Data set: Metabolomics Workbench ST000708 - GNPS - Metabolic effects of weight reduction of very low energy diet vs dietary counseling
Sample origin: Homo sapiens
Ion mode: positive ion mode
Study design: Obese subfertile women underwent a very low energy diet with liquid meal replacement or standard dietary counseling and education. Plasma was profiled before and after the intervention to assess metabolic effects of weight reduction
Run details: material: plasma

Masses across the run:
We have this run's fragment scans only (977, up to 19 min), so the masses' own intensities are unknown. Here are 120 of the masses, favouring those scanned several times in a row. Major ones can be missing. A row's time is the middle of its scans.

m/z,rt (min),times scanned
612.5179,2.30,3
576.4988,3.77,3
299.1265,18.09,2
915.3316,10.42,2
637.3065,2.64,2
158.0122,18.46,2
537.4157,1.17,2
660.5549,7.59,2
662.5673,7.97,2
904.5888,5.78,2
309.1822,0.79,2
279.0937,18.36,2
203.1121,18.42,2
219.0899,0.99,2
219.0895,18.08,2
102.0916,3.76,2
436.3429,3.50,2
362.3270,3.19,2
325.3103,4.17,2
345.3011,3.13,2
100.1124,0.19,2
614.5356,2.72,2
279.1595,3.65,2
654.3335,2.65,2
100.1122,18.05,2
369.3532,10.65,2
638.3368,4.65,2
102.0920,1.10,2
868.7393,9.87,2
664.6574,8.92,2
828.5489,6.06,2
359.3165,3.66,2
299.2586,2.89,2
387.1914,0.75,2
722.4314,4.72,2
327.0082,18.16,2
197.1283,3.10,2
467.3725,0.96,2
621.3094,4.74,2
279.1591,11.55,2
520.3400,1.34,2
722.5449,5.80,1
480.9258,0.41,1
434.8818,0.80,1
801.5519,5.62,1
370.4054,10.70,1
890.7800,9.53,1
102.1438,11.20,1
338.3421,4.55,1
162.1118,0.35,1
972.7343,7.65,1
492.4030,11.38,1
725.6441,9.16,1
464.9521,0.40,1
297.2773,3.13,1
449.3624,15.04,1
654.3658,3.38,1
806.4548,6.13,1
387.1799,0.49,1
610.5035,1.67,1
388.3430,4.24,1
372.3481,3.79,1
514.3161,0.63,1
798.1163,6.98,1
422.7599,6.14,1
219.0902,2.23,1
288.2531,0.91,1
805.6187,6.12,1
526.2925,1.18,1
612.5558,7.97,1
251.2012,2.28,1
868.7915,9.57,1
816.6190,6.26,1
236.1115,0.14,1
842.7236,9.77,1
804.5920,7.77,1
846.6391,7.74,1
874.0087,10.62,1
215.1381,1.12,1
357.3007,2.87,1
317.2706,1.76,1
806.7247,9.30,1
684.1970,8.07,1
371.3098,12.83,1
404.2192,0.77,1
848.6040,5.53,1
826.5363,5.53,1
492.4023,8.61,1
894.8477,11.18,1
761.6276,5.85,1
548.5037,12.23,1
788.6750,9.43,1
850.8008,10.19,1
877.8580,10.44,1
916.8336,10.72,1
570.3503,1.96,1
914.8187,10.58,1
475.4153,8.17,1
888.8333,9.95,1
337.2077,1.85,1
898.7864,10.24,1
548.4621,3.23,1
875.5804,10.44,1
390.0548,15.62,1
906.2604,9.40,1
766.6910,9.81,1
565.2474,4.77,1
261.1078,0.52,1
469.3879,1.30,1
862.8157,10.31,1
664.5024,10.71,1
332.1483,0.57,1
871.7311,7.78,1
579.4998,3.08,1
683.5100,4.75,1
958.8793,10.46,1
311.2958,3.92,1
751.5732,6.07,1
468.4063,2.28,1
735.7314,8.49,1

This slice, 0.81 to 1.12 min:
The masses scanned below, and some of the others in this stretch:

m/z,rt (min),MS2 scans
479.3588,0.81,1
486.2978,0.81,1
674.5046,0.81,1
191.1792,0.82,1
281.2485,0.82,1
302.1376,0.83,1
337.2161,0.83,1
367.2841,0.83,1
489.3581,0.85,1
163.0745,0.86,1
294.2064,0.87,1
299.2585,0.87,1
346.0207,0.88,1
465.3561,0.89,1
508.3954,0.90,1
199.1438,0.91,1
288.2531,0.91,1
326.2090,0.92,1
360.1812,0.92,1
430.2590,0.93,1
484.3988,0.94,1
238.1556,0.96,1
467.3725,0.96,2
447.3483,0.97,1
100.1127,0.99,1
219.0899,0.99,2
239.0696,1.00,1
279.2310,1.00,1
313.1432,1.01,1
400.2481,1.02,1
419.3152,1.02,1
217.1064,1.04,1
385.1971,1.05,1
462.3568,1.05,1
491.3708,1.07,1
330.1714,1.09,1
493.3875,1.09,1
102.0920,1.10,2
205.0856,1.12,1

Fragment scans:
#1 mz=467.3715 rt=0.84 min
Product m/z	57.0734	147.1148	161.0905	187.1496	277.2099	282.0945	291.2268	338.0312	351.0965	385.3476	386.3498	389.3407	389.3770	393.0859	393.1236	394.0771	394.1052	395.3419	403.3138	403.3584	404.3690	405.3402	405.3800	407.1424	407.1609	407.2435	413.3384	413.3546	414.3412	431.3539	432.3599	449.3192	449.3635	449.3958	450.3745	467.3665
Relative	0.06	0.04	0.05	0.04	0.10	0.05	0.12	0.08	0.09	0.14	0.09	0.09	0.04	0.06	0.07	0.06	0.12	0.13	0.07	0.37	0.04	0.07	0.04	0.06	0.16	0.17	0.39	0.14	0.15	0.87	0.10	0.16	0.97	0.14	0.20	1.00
Neutral losses: H2O to 449.3635, 3 H2O to 413.3384.

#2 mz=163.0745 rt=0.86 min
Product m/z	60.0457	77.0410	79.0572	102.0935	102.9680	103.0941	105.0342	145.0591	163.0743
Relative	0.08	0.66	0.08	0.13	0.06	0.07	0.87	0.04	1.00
C10H11O2+; most likely C10H10O2 as [M+H]+. No structure assigned. A better scan would help confirm this. (p = 0.72).
Candidates for C10H10O2 [M+H]+, with the chance of each: [6-(2-methoxyethenyl)cyclohexa-2,4-dien-1-ylidene]methanone, COC=CC1C=CC=CC1=C=O: 0.10 | 1-(7-methoxycyclohepta-1,3,4,6-tetraen-1-yl)ethanone, COC1=CC=C=CC=C1C(C)=O: 0.09 | Benzoylacetone, CC(=O)CC(=O)c1ccccc1: 0.07 | cyclopropyl benzoate, O=C(OC1CC1)c1ccccc1: 0.03 | none of these: 0.71
Peak formulas, by exact mass: m/z 163.0743 C10H11O2+ precursor | m/z 105.0342 C7H5O+ (C3H6O lost)

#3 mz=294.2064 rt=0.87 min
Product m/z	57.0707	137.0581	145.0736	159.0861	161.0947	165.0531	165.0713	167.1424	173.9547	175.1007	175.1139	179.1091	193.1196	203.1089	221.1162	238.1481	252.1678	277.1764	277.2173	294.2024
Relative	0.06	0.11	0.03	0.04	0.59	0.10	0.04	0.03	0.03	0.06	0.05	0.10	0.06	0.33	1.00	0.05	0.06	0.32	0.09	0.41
Ion formula C17H28NO3+; adduct and structure open. A better scan would help confirm this.

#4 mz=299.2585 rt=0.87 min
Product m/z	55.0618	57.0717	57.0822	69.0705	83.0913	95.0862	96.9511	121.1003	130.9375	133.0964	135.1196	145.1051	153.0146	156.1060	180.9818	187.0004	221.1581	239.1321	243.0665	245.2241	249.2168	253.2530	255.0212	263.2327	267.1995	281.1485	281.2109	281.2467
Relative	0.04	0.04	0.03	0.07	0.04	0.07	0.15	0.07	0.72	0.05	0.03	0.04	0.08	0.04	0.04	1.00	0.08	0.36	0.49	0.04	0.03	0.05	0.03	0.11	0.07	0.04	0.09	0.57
Ion formula C18H35O3+; adduct and structure open. A better scan would help confirm this. Some main peaks are unassigned, so the spectrum may be mixed.

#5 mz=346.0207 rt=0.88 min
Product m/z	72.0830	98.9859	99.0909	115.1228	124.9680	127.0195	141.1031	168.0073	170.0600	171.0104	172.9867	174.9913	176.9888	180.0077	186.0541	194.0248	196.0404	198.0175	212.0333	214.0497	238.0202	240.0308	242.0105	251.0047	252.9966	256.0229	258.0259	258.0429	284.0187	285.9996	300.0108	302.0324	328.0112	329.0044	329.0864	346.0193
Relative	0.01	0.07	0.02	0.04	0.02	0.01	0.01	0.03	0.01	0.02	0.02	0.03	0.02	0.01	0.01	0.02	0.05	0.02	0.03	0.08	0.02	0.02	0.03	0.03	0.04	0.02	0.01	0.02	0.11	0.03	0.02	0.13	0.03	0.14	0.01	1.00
Likely metal adduct ion. (p = 0.65)

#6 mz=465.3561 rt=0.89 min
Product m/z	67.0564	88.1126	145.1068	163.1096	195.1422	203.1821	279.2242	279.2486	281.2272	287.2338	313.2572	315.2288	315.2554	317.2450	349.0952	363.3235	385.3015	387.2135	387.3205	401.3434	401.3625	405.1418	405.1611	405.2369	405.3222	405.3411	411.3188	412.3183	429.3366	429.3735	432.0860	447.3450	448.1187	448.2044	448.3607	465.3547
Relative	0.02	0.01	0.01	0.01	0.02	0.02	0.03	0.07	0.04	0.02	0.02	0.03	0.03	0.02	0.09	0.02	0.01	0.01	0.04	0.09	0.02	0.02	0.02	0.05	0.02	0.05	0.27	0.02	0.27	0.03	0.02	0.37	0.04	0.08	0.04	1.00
Ion formula probably C28H49O5+.

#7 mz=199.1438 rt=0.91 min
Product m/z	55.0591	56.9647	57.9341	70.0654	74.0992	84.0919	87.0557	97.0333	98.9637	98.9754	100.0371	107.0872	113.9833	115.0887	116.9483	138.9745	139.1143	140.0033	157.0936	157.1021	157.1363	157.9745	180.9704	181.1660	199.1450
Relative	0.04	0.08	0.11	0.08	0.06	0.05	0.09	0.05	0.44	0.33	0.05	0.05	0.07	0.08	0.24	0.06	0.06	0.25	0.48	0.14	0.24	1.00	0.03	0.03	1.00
Fragments with one fitting formula: 87.0557 C3H7N2O+, 70.0654 C4H8N+.

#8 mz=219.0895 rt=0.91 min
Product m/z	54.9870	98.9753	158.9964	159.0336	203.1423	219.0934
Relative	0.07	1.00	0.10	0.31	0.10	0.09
Likely metal adduct ion. (p = 0.71)

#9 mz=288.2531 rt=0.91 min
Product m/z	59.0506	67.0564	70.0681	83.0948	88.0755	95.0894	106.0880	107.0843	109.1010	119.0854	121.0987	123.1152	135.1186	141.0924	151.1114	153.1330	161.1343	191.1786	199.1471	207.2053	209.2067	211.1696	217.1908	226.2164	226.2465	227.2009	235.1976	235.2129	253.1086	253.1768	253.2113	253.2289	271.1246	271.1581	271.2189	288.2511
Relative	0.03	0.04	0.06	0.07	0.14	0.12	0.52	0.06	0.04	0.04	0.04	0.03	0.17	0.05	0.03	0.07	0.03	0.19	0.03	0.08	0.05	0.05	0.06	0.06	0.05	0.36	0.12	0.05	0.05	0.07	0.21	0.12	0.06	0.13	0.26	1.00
Fragments with one fitting formula: 88.0755 C4H10NO+.

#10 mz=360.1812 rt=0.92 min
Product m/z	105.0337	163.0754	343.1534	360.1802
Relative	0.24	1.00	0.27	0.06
[M+NH4]+ of C20H22O5; a weak lead is Di(propylene glycol) dibenzoate, CC(COCC(C)OC(=O)c1ccccc1)OC(=O)c1ccccc1 or something close to it. (p = 0.58).
Candidates for C20H22O5 [M+NH4]+, with the chance of each: Di(propylene glycol) dibenzoate, CC(COCC(C)OC(=O)c1ccccc1)OC(=O)c1ccccc1: 0.40 | 3-(3-benzoyloxypropoxy)propyl benzoate, O=C(OCCCOCCCOC(=O)c1ccccc1)c1ccccc1: 0.08 | 2-(2-benzoyloxypropoxy)propyl benzoate, CC(COC(=O)c1ccccc1)OCC(C)OC(=O)c1ccccc1: 0.04 | 2-(1-benzoyloxypropan-2-yloxy)propyl benzoate, CC(COC(=O)c1ccccc1)OC(C)COC(=O)c1ccccc1: 0.03 | none of these: 0.45
Peak formulas, by exact mass: m/z 360.1802 C20H26NO5+ precursor | m/z 343.1534 C20H23O5+ (NH3 lost) | m/z 163.0754 C10H11O2+ | m/z 105.0337 C7H5O+

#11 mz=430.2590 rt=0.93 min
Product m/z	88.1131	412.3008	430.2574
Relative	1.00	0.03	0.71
Fragments with one fitting formula: 88.1131 C5H14N+. Ranked ion formulas (unconfirmed): C25H36NO5+, score 0.27.

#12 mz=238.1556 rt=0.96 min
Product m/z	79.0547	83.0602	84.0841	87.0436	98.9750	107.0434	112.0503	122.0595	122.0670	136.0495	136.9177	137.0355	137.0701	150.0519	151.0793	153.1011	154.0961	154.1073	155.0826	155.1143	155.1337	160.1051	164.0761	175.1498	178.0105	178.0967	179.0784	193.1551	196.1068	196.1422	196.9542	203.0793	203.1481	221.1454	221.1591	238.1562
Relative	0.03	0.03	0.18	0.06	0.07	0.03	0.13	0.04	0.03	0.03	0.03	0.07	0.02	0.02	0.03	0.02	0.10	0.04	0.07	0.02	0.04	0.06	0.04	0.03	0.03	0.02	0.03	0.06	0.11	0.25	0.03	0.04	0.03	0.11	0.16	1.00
Ion formula probably C12H20N3O2+. A better scan would help confirm this.

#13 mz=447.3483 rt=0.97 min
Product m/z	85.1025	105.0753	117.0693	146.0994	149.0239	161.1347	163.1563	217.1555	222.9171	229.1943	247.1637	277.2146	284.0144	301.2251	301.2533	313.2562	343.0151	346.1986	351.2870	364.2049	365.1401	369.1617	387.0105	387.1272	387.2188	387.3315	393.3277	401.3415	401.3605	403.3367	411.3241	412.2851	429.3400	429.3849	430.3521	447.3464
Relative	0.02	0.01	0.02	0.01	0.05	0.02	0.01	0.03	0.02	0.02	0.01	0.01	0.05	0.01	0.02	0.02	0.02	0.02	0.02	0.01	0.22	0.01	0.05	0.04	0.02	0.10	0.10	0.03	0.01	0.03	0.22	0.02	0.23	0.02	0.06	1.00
Ion formula probably C28H47O4+.

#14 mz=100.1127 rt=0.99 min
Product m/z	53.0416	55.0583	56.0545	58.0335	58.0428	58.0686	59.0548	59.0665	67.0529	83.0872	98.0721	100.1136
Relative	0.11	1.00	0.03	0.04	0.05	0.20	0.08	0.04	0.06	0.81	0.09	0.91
Ion formula C6H14N+; adduct and structure open.

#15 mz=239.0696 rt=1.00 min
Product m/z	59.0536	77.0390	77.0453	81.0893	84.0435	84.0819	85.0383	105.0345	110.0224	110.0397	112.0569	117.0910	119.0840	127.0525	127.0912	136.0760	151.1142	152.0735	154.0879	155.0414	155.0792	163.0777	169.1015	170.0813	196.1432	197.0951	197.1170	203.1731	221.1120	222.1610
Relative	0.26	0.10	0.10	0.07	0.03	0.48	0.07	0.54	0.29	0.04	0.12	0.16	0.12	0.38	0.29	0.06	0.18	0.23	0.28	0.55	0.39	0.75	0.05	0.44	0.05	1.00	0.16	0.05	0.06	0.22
Fragments with one fitting formula: 84.0819 C5H10N+, 77.0390 C6H5+. Commonly read as 84.0819 (lysine or pipecolate immonium), though other structures fit.

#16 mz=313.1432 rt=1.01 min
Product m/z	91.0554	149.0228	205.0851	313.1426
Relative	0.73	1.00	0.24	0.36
Likely Benzyl butyl phthalate, CCCCOC(=O)c1ccccc1C(=O)OCc1ccccc1 or a close isomer (C19H20O4, [M+H]+). (p = 0.81). Class: Benzene and substituted derivatives.
Candidates for C19H20O4 [M+H]+, with the chance of each: Benzyl butyl phthalate, CCCCOC(=O)c1ccccc1C(=O)OCc1ccccc1: 0.45 | none of these: 0.55
Peak formulas, by exact mass: m/z 313.1426 C19H21O4+ precursor | m/z 205.0851 C12H13O3+ | m/z 149.0228 C8H5O3+ | m/z 91.0554 C7H7+

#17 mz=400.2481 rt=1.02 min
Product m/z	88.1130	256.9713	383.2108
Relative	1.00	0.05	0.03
Fragments with one fitting formula: 88.1130 C5H14N+. Ranked ion formulas (unconfirmed): C24H34NO4+, score 0.50.

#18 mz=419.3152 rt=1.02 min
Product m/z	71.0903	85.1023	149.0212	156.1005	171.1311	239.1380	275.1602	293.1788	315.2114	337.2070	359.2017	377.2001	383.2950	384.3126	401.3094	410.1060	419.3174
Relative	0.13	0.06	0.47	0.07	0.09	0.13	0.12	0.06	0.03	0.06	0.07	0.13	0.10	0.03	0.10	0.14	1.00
Ion formula probably C26H43O4+.

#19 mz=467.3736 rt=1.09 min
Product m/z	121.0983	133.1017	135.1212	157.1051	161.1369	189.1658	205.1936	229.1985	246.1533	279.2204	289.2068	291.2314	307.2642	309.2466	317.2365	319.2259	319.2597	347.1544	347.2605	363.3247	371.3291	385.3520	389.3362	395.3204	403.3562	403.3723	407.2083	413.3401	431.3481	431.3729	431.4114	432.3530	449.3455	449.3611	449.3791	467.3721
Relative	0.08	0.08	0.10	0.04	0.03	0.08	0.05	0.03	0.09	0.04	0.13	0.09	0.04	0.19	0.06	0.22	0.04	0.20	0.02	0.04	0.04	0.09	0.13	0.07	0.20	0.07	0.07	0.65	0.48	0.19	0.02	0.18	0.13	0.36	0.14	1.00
Ion formula C28H51O5+; adduct and structure open.

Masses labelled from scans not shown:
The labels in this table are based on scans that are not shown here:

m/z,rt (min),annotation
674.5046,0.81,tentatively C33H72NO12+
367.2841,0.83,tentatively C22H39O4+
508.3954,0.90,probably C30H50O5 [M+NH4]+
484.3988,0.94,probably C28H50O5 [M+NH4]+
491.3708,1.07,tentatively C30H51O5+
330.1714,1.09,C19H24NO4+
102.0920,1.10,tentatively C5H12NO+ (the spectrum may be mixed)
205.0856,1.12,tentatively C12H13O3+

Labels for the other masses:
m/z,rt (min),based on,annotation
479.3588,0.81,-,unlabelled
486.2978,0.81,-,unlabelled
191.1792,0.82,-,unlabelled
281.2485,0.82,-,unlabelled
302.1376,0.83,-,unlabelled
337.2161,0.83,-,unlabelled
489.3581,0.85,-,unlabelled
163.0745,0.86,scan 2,probably C10H10O2 [M+H]+
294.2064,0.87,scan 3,probably C17H28NO3+
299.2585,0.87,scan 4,probably C18H35O3+ (the spectrum may be mixed)
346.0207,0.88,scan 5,probably a metal adduct ion
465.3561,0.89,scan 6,tentatively C28H49O5+
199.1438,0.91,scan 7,unlabelled
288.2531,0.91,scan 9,unlabelled
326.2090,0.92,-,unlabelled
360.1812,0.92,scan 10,"tentatively Di(propylene glycol) dibenzoate or an isomer, C20H22O5 [M+NH4]+, usually a lab contaminant"
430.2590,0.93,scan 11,unlabelled
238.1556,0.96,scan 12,tentatively C12H20N3O2+
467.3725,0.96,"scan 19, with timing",probably [M+H]+ of the molecule that gives 484.3988 (C28H50O5)
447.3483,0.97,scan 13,tentatively C28H47O4+
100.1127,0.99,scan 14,probably C6H14N+
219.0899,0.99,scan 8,probably a metal adduct ion
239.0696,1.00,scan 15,unlabelled
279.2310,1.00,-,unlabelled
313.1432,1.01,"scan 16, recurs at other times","likely Benzyl butyl phthalate or an isomer, C19H20O4 [M+H]+, usually a lab contaminant (perhaps background, or a peak's tail)"
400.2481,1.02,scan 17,unlabelled
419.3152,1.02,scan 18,tentatively C26H43O4+
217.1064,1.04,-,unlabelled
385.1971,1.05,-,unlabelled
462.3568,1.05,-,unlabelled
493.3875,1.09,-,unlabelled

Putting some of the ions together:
- At 0.94 min, 2 masses probably come from one molecule, C28H50O5: 484.3988 [M+NH4]+ and 467.3725 [M+H]+.